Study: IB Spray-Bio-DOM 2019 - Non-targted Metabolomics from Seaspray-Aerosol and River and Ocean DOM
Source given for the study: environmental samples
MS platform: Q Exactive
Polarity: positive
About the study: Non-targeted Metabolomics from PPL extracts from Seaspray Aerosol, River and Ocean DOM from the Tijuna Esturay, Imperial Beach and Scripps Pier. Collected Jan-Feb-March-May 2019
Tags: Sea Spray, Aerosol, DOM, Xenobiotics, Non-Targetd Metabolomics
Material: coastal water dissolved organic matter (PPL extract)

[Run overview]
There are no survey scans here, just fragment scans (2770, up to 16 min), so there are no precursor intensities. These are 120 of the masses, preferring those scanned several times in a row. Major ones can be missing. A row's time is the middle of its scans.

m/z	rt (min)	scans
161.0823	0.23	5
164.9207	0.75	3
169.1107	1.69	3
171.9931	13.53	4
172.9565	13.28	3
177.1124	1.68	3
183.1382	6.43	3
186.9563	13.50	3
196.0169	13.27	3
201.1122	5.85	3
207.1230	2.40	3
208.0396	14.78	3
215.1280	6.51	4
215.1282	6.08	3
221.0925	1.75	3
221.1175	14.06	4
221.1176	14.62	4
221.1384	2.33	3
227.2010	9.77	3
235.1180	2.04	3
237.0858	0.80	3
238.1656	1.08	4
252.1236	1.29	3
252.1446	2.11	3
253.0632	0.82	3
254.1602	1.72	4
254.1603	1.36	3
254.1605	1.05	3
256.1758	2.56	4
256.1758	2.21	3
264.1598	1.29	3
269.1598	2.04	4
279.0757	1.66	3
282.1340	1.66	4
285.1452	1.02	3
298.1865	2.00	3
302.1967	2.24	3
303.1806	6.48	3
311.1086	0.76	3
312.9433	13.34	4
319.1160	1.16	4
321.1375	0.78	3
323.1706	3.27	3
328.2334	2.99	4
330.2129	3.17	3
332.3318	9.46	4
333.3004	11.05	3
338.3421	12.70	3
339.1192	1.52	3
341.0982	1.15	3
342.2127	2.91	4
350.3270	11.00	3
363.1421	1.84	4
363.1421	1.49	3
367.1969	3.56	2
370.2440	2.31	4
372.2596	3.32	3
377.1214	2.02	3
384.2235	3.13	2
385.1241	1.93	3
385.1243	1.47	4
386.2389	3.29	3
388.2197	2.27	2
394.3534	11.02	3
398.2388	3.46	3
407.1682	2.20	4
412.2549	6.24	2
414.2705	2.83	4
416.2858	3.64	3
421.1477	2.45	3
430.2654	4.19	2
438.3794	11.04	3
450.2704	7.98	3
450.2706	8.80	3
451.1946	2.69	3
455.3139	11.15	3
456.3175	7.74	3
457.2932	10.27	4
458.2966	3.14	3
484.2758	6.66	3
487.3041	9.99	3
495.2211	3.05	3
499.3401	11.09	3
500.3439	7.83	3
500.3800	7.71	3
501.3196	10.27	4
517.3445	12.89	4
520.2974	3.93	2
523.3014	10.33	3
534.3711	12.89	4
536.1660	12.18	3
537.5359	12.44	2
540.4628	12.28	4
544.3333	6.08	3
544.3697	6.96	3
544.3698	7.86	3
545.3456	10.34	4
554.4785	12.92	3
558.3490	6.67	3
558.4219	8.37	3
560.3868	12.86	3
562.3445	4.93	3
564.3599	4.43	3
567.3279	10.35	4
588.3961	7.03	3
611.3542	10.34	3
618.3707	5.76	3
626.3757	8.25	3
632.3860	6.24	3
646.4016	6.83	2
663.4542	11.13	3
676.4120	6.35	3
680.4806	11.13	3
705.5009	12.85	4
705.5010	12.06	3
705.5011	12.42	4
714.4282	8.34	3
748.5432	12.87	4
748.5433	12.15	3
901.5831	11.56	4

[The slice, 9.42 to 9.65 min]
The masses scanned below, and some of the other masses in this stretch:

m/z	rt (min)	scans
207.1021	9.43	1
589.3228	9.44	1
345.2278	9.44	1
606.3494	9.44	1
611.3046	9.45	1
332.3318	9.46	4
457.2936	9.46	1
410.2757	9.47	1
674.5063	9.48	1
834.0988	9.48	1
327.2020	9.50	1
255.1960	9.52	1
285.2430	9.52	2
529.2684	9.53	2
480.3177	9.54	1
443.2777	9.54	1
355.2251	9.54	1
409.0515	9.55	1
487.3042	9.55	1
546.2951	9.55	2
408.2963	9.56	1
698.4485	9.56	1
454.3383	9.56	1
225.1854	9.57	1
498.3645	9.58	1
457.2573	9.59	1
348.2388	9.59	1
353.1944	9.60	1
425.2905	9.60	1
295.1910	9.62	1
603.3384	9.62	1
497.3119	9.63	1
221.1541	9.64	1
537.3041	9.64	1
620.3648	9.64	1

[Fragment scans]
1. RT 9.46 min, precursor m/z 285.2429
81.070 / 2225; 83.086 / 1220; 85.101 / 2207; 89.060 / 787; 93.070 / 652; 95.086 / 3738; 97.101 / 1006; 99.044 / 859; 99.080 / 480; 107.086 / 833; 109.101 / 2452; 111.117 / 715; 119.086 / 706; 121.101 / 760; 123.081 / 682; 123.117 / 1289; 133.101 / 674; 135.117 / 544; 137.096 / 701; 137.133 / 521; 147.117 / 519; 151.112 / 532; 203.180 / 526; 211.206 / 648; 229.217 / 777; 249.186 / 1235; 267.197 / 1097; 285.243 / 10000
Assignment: Ion formula C17H33O3+; adduct and structure open. (p = 1.00).
Peaks:
81.070 C6H9+
83.086 C6H11+
85.101 C6H13+
93.070 C7H9+
95.086 C7H11+
97.101 C7H13+
99.044 C5H7O2+
99.080 C6H11O+
107.086 C8H11+
109.101 C8H13+
111.117 C8H15+
119.086 C9H11+
121.101 C9H13+
123.081 C8H11O+
123.117 C9H15+
135.117 C10H15+
137.096 C9H13O+
137.133 C10H17+
147.117 C11H15+
151.112 C10H15O+
203.180 C15H23+
211.206 C14H27O+ loss of C3H6O2
229.217 C14H29O2+ loss of C3H4O
285.243 precursor

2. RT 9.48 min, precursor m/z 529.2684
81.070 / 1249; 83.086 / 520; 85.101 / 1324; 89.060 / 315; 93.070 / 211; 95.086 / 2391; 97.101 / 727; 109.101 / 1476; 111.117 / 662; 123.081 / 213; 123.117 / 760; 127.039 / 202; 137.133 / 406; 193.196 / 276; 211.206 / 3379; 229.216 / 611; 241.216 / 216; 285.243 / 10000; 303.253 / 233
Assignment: Likely the lipid SQMG 14:0 (C23H44O11S, [M+H]+). (p = 0.82).
Peaks:
81.070 C6H9+
83.086 C6H11+
85.101 C6H13+
95.086 C7H11+
97.101 C7H13+
109.101 C8H13+
111.117 C8H15+
123.117 C9H15+
137.133 C10H17+
211.206 C14H27O+
229.216 C14H29O2+
285.243 C17H33O3+

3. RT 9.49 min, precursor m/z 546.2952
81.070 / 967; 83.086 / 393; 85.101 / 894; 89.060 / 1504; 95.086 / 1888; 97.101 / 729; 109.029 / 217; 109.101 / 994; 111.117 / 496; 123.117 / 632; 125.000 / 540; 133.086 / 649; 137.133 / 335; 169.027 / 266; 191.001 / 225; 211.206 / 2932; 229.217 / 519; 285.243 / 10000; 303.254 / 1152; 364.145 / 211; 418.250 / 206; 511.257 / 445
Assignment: Appears at about the same time as scan 2, and together they fit one molecule, C23H44O11S, as [M+H]+ there and [M+NH4]+ here. A weak lead: SQMG 14:0, C23H44O11S, [M+NH4]+. (p = 0.65).
Peaks:
81.070 C6H9+
85.101 C6H13+
89.060 C4H9O2+
95.086 C7H11+
97.101 C7H13+
109.101 C8H13+
111.117 C8H15+
123.117 C9H15+
211.206 C14H27O+
229.217 C14H29O2+
285.243 C17H33O3+
303.254 C17H35O4+
511.257 C23H43O10S+ loss of H2O + NH3

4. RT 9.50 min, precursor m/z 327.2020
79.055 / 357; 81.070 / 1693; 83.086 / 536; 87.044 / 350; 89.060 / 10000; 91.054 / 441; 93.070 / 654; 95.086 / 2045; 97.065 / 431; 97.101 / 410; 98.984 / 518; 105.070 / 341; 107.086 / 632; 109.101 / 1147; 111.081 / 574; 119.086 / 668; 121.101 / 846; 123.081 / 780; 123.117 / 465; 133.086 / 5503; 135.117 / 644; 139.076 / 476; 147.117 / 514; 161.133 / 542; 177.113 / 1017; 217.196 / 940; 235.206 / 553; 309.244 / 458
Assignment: Likely heptaethylene glycol, OCCOCCOCCOCCOCCOCCOCCO or a close isomer (C14H30O8, [M+H]+). (p = 0.77).
Peaks:
81.070 C6H9+
83.086 C6H11+
89.060 C4H9O2+
91.054 C7H7+
93.070 C7H9+
95.086 C7H11+
97.065 C6H9O+
97.101 C7H13+
107.086 C8H11+
109.101 C8H13+
111.081 C7H11O+
119.086 C9H11+
121.101 C9H13+
123.081 C8H11O+
123.117 C9H15+
135.117 C10H15+
139.076 C8H11O2+
147.117 C11H15+
161.133 C12H17+
Ranked candidates for C14H30O8 [M+H]+:
heptaethylene glycol, OCCOCCOCCOCCOCCOCCOCCO: 0.49
something else: 0.51

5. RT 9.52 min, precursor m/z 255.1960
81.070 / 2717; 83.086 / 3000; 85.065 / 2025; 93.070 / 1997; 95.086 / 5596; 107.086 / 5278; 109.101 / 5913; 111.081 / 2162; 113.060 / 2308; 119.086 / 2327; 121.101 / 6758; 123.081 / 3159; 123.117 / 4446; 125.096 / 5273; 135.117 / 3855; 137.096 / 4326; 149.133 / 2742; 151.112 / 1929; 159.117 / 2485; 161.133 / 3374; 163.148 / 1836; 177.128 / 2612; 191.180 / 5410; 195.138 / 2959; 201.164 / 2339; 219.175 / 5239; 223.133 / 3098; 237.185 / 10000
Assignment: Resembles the [M+H]+ spectrum of ilicic acid (C=C(C(=O)O)C1CCC2(C)CCCC(C)(O)C2C1, m/z 253.1798); the precursor differs by +H2. Formula C15H26O3, [M+H]+. The scaffold is a hypothesis.
Peaks:
81.070 C6H9+
83.086 C6H11+
85.065 C5H9O+
93.070 C7H9+
95.086 C7H11+
107.086 C8H11+
109.101 C8H13+
111.081 C7H11O+
119.086 C9H11+
121.101 C9H13+
123.081 C8H11O+
123.117 C9H15+
125.096 C8H13O+
135.117 C10H15+
137.096 C9H13O+
149.133 C11H17+
159.117 C12H15+
161.133 C12H17+
177.128 C12H17O+
191.180 C14H23+ loss of CH2O2 + H2O
195.138 C12H19O2+ loss of C3H8O
201.164 C15H21+ loss of 3 H2O
219.175 C15H23O+ loss of 2 H2O
237.185 C15H25O2+ loss of H2O

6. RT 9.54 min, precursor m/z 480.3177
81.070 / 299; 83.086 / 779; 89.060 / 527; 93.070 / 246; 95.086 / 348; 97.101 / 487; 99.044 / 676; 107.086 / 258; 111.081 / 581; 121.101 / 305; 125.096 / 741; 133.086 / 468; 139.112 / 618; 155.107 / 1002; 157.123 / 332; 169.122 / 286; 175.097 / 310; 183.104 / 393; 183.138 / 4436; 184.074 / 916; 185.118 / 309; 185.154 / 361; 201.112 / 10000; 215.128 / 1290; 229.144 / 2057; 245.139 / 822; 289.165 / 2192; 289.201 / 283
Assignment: C23H46NO9+; most likely C23H42O9 as [M+NH4]+. No structure assigned. (p = 0.96).
Peaks:
83.086 C6H11+
89.060 C4H9O2+
97.101 C7H13+
99.044 C5H7O2+
111.081 C7H11O+
125.096 C8H13O+
139.112 C9H15O+
155.107 C9H15O2+
183.138 C11H19O2+
201.112 C10H17O4+
215.128 C11H19O4+
229.144 C12H21O4+
245.139 C12H21O5+
289.165 C14H25O6+

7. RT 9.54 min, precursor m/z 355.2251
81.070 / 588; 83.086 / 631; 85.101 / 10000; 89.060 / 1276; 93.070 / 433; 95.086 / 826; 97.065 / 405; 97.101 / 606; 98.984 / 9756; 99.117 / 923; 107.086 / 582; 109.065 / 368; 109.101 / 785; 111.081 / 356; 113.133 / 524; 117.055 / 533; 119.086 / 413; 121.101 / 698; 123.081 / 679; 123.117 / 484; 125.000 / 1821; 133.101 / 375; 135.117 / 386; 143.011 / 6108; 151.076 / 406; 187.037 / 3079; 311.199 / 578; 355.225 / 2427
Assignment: [M+H]+ of C16H35O6P; a weak lead is 2-(2-dodecoxyethoxy)ethyl dihydrogen phosphate, CCCCCCCCCCCCOCCOCCOP(=O)(O)O or something close to it. (p = 0.51). Likely class: Organic phosphoric acids and derivatives.
Peaks:
81.070 C6H9+
83.086 C6H11+
85.101 C6H13+
89.060 C4H9O2+
93.070 C7H9+
95.086 C7H11+
97.065 C6H9O+
97.101 C7H13+
98.984 H4O4P+
99.117 C7H15+
107.086 C8H11+
109.101 C8H13+
113.133 C8H17+
117.055 C5H9O3+
119.086 C9H11+
121.101 C9H13+
123.081 C8H11O+
123.117 C9H15+
125.000 C2H6O4P+
143.011 C2H8O5P+
151.076 C9H11O2+
187.037 C4H12O6P+
311.199 C14H32O5P+ loss of C2H4O
355.225 precursor
Ranked candidates for C16H35O6P [M+H]+:
2-(2-dodecoxyethoxy)ethyl dihydrogen phosphate, CCCCCCCCCCCCOCCOCCOP(=O)(O)O: 0.27
something else: 0.73

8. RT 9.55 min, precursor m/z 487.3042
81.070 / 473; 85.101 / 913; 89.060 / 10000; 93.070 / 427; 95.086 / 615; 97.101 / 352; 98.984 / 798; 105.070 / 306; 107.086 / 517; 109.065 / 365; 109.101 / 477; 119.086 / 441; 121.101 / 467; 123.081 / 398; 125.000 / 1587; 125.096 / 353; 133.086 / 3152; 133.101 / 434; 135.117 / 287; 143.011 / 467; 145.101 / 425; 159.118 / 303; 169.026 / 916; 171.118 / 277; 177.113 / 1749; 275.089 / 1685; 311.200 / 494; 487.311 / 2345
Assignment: Ion formula probably C22H48O9P+. (p = 0.54).
Peaks:
81.070 C6H9+
85.101 C6H13+
89.060 C4H9O2+
93.070 C7H9+
95.086 C7H11+
98.984 H4O4P+
107.086 C8H11+
109.101 C8H13+
119.086 C9H11+
121.101 C9H13+
125.000 C2H6O4P+
143.011 C2H8O5P+
145.101 C11H13+
169.026 C4H10O5P+
275.089 C8H20O8P+
311.200 C14H32O5P+
Ranked candidates for C22H47O9P [M+H]+:
CCCCCCCCCCCCOCCOCCOCCOCCOCCOP(=O)(O)O: 0.29
something else: 0.71

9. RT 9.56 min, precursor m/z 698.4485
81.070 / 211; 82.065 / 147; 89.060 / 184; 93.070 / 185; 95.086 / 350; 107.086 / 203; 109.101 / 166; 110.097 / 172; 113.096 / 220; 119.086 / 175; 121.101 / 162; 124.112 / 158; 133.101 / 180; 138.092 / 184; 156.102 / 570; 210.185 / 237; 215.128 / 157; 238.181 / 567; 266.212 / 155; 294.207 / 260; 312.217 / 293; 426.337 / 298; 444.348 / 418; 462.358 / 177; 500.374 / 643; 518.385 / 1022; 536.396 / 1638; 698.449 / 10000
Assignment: Ion formula probably C37H64NO11+. (p = 0.88).
Peaks:
81.070 C6H9+
82.065 C5H8N+
93.070 C7H9+
95.086 C7H11+
107.086 C8H11+
109.101 C8H13+
110.097 C7H12N+
113.096 C7H13O+
119.086 C9H11+
121.101 C9H13+
124.112 C8H14N+
138.092 C8H12NO+
156.102 C8H14NO2+
210.185 C13H24NO+
215.128 C11H19O4+
238.181 C14H24NO2+
266.212 C16H28NO2+
294.207 C17H28NO3+
312.217 C17H30NO4+
426.337 C28H44NO2+
444.348 C28H46NO3+
462.358 C28H48NO4+
500.374 C31H50NO4+
518.385 C31H52NO5+
536.396 C31H54NO6+
698.449 precursor

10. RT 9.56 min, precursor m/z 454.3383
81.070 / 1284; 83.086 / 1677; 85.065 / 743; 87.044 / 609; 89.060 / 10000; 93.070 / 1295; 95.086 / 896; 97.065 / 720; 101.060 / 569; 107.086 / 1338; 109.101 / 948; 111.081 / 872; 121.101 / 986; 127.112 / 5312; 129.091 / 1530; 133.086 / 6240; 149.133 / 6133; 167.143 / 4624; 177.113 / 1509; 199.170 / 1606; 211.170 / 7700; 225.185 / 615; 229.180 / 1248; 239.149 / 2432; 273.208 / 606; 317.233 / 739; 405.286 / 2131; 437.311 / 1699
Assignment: C22H48NO8+; most likely C22H44O8 as [M+NH4]+. No structure assigned. (p = 0.99).
Peaks:
81.070 C6H9+
83.086 C6H11+
85.065 C5H9O+
87.044 C4H7O2+
89.060 C4H9O2+
93.070 C7H9+
95.086 C7H11+
97.065 C6H9O+
101.060 C5H9O2+
107.086 C8H11+
109.101 C8H13+
111.081 C7H11O+
121.101 C9H13+
127.112 C8H15O+
129.091 C7H13O2+
149.133 C11H17+
167.143 C11H19O+
199.170 C12H23O2+
211.170 C13H23O2+
225.185 C14H25O2+
229.180 C13H25O3+
239.149 C10H23O6+
405.286 C21H41O7+
437.311 C22H45O8+ loss of NH3

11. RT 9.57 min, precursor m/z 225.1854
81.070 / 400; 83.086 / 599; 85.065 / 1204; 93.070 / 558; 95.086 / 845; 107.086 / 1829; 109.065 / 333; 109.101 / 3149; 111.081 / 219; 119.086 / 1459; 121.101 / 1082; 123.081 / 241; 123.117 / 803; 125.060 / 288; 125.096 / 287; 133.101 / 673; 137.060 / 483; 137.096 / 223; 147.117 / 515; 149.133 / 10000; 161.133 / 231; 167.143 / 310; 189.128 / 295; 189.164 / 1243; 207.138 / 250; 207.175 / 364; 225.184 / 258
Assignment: C14H25O2+; most likely C14H24O2 as [M+H]+. No structure assigned. (p = 0.74).
Peaks:
81.070 C6H9+
83.086 C6H11+
85.065 C5H9O+
93.070 C7H9+
95.086 C7H11+
107.086 C8H11+
109.101 C8H13+
119.086 C9H11+
121.101 C9H13+
123.117 C9H15+
147.117 C11H15+
149.133 C11H17+ loss of C3H8O2
189.164 C14H21+ loss of 2 H2O
225.184 precursor

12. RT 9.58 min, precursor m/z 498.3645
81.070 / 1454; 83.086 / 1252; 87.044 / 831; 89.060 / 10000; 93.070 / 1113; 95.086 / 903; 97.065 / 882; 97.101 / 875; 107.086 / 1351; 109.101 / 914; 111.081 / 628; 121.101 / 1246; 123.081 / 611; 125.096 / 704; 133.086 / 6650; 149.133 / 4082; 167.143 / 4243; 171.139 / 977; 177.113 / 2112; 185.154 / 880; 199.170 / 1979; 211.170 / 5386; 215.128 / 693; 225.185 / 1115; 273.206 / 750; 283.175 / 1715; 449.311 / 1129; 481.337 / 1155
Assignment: C24H52NO9+; most likely C24H48O9 as [M+NH4]+. No structure assigned. (p = 1.00).
Peaks:
81.070 C6H9+
83.086 C6H11+
87.044 C4H7O2+
89.060 C4H9O2+
93.070 C7H9+
95.086 C7H11+
97.065 C6H9O+
97.101 C7H13+
107.086 C8H11+
109.101 C8H13+
111.081 C7H11O+
121.101 C9H13+
123.081 C8H11O+
125.096 C8H13O+
149.133 C11H17+
167.143 C11H19O+
171.139 C10H19O2+
185.154 C11H21O2+
199.170 C12H23O2+
211.170 C13H23O2+
215.128 C11H19O4+
225.185 C14H25O2+
273.206 C15H29O4+
283.175 C12H27O7+
449.311 C23H45O8+
481.337 C24H49O9+ loss of NH3

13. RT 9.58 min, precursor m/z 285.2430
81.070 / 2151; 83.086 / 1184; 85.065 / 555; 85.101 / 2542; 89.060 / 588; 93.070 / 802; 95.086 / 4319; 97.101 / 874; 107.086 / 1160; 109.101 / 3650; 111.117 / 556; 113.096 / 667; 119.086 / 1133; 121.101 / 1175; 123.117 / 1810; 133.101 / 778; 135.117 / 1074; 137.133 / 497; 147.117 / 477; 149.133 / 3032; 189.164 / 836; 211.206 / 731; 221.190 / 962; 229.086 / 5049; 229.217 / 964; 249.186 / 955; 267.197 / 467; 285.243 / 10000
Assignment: Ion formula C17H33O3+; adduct and structure open. May be an in-source fragment. (p = 1.00).
Peaks:
81.070 C6H9+
83.086 C6H11+
85.065 C5H9O+
85.101 C6H13+
93.070 C7H9+
95.086 C7H11+
97.101 C7H13+
107.086 C8H11+
109.101 C8H13+
111.117 C8H15+
113.096 C7H13O+
119.086 C9H11+
121.101 C9H13+
123.117 C9H15+
135.117 C10H15+
137.133 C10H17+
147.117 C11H15+
149.133 C11H17+
189.164 C14H21+
211.206 C14H27O+ loss of C3H6O2
221.190 C15H25O+
229.217 C14H29O2+ loss of C3H4O
285.243 precursor

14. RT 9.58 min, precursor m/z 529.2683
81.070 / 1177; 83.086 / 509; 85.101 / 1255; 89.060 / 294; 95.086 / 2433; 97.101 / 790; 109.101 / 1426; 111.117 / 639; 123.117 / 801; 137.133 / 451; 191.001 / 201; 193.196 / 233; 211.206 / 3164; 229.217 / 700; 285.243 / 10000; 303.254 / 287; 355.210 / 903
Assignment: Likely the lipid SQMG 14:0 (C23H44O11S, [M+H]+). (p = 0.83).
Peaks:
81.070 C6H9+
83.086 C6H11+
85.101 C6H13+
95.086 C7H11+
97.101 C7H13+
109.101 C8H13+
111.117 C8H15+
123.117 C9H15+
137.133 C10H17+
211.206 C14H27O+
229.217 C14H29O2+
285.243 C17H33O3+

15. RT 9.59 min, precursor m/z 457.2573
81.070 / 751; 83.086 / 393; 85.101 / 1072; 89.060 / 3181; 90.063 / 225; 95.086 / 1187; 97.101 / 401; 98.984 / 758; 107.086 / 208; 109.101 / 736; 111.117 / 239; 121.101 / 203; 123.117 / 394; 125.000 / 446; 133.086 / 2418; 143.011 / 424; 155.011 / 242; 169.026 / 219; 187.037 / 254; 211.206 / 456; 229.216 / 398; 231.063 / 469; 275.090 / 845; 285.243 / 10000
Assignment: Likely the lipid LPG 14:0 (C20H41O9P, [M+H]+). (p = 0.81).
Peaks:
81.070 C6H9+
85.101 C6H13+
89.060 C4H9O2+
95.086 C7H11+
97.101 C7H13+
98.984 H4O4P+
109.101 C8H13+
125.000 C2H6O4P+
143.011 C2H8O5P+
211.206 C14H27O+
231.063 C6H16O7P+
275.090 C8H20O8P+
285.243 C17H33O3+

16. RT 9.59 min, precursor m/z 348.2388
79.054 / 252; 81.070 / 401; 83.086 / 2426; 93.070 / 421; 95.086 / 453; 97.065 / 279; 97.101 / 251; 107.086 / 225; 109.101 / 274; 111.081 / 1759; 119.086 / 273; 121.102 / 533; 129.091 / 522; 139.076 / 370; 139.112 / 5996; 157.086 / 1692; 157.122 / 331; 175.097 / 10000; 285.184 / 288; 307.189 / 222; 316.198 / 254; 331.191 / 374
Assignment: C17H34NO6+; most likely C17H30O6 as [M+NH4]+. No structure assigned. (p = 0.98).
Peaks:
81.070 C6H9+
83.086 C6H11+
93.070 C7H9+
95.086 C7H11+
111.081 C7H11O+
121.102 C9H13+
129.091 C7H13O2+
139.112 C9H15O+
157.086 C8H13O3+
175.097 C8H15O4+

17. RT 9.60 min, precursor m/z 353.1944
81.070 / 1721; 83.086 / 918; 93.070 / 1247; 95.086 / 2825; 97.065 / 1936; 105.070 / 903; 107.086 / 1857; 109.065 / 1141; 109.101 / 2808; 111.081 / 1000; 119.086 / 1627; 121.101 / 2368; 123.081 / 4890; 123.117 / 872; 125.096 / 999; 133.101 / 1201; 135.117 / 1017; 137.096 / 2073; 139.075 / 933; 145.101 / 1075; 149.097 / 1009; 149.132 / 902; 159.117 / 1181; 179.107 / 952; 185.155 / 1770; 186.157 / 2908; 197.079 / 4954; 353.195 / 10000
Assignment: Appears at about the same time as scan 16, and the two masses fit one molecule, C17H30O6, as [M+NH4]+ there and [M+Na]+ here. The ion is then C17H30NaO6+.
Peaks:
81.070 C6H9+
83.086 C6H11+
93.070 C7H9+
95.086 C7H11+
97.065 C6H9O+
105.070 C8H9+
107.086 C8H11+
109.065 C7H9O+
109.101 C8H13+
111.081 C7H11O+
119.086 C9H11+
121.101 C9H13+
123.081 C8H11O+
123.117 C9H15+
125.096 C8H13O+
135.117 C10H15+
137.096 C9H13O+
139.075 C8H11O2+
145.101 C11H13+
149.097 C10H13O+
149.132 C11H17+
159.117 C12H15+
179.107 C11H15O2+
185.155 C11H21O2+
197.079 C8H14NaO4+
353.195 precursor

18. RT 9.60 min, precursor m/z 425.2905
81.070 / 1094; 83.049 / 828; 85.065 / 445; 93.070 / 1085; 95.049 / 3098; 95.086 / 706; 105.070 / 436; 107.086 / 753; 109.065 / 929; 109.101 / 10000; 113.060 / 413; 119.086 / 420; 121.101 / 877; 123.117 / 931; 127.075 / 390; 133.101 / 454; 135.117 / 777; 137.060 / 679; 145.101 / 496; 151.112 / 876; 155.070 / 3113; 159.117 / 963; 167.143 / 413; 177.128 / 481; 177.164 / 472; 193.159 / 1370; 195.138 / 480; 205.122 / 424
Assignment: Ion formula C24H41O6+; adduct and structure open. (p = 1.00).
Peaks:
81.070 C6H9+
83.049 C5H7O+
85.065 C5H9O+
93.070 C7H9+
95.049 C6H7O+
95.086 C7H11+
105.070 C8H9+
107.086 C8H11+
109.065 C7H9O+
109.101 C8H13+
113.060 C6H9O2+
119.086 C9H11+
121.101 C9H13+
123.117 C9H15+
135.117 C10H15+
137.060 C8H9O2+
145.101 C11H13+
151.112 C10H15O+
155.070 C8H11O3+
159.117 C12H15+
167.143 C11H19O+
177.128 C12H17O+
177.164 C13H21+
193.159 C13H21O+
195.138 C12H19O2+
205.122 C13H17O2+

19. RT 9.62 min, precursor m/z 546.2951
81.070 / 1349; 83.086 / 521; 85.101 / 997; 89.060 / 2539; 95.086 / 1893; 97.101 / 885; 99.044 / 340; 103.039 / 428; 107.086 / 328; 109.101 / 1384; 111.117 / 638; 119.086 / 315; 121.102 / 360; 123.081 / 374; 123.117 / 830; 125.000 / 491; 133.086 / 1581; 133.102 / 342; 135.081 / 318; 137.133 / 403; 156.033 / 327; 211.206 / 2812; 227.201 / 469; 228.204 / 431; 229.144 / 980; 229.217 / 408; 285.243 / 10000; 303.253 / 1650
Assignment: Comes out with scan 2, and together they fit one molecule, C23H44O11S, as [M+H]+ there and [M+NH4]+ here. A weak lead: SQMG 14:0, C23H44O11S, [M+NH4]+. (p = 0.63).
Peaks:
81.070 C6H9+
83.086 C6H11+
85.101 C6H13+
89.060 C4H9O2+
95.086 C7H11+
97.101 C7H13+
103.039 C4H7O3+
109.101 C8H13+
111.117 C8H15+
123.117 C9H15+
137.133 C10H17+
211.206 C14H27O+
227.201 C14H27O2+
229.144 C12H21O4+
229.217 C14H29O2+
285.243 C17H33O3+
303.253 C17H35O4+

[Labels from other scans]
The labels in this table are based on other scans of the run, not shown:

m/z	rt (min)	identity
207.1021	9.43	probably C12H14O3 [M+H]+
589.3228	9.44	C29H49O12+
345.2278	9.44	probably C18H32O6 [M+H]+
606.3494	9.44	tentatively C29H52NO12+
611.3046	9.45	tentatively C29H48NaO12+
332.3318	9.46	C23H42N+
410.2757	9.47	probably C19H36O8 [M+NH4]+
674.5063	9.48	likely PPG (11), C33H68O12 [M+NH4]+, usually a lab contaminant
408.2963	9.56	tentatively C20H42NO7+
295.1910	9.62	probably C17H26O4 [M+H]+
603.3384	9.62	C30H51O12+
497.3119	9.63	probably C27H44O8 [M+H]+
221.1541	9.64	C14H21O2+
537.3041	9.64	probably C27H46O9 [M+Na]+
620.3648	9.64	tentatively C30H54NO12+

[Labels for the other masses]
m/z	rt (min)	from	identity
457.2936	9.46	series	likely an ethoxylated polymer, one of a series 44.026 Da apart in neutral mass
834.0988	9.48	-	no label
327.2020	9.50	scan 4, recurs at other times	likely heptaethylene glycol or an isomer, C14H30O8 [M+H]+, usually a lab contaminant (perhaps background, or a peak's tail)
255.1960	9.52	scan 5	probably C15H26O3 [M+H]+
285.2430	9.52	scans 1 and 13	C17H33O3+
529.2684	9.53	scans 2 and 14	likely SQMG 14:0, C23H44O11S [M+H]+
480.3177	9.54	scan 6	probably C23H42O9 [M+NH4]+, in a PEG-type series, so probably a contaminant
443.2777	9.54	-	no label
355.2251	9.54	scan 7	tentatively 2-(2-dodecoxyethoxy)ethyl dihydrogen phosphate or an isomer, C16H35O6P [M+H]+, usually a lab contaminant
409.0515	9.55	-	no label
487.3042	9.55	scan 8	tentatively C22H48O9P+
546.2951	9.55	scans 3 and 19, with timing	probably [M+NH4]+ of the molecule that gives 529.2684 (likely SQMG 14:0)
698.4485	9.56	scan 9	tentatively C37H64NO11+
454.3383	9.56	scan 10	probably C22H44O8 [M+NH4]+
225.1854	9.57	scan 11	probably C14H24O2 [M+H]+
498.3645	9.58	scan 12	probably C24H48O9 [M+NH4]+
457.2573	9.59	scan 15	likely LPG 14:0, C20H41O9P [M+H]+
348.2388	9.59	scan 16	probably C17H30O6 [M+NH4]+
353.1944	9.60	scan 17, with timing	probably [M+Na]+ of the molecule that gives 348.2388 (C17H30O6)
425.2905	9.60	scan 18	C24H41O6+

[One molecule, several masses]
- At 9.53 min, 2 masses probably come from one molecule, likely SQMG 14:0 (C23H44O11S): 529.2684 [M+H]+ and 546.2951 [M+NH4]+.
- At 9.59 min, 2 masses probably come from one molecule, C17H30O6: 348.2388 [M+NH4]+ and 353.1944 [M+Na]+.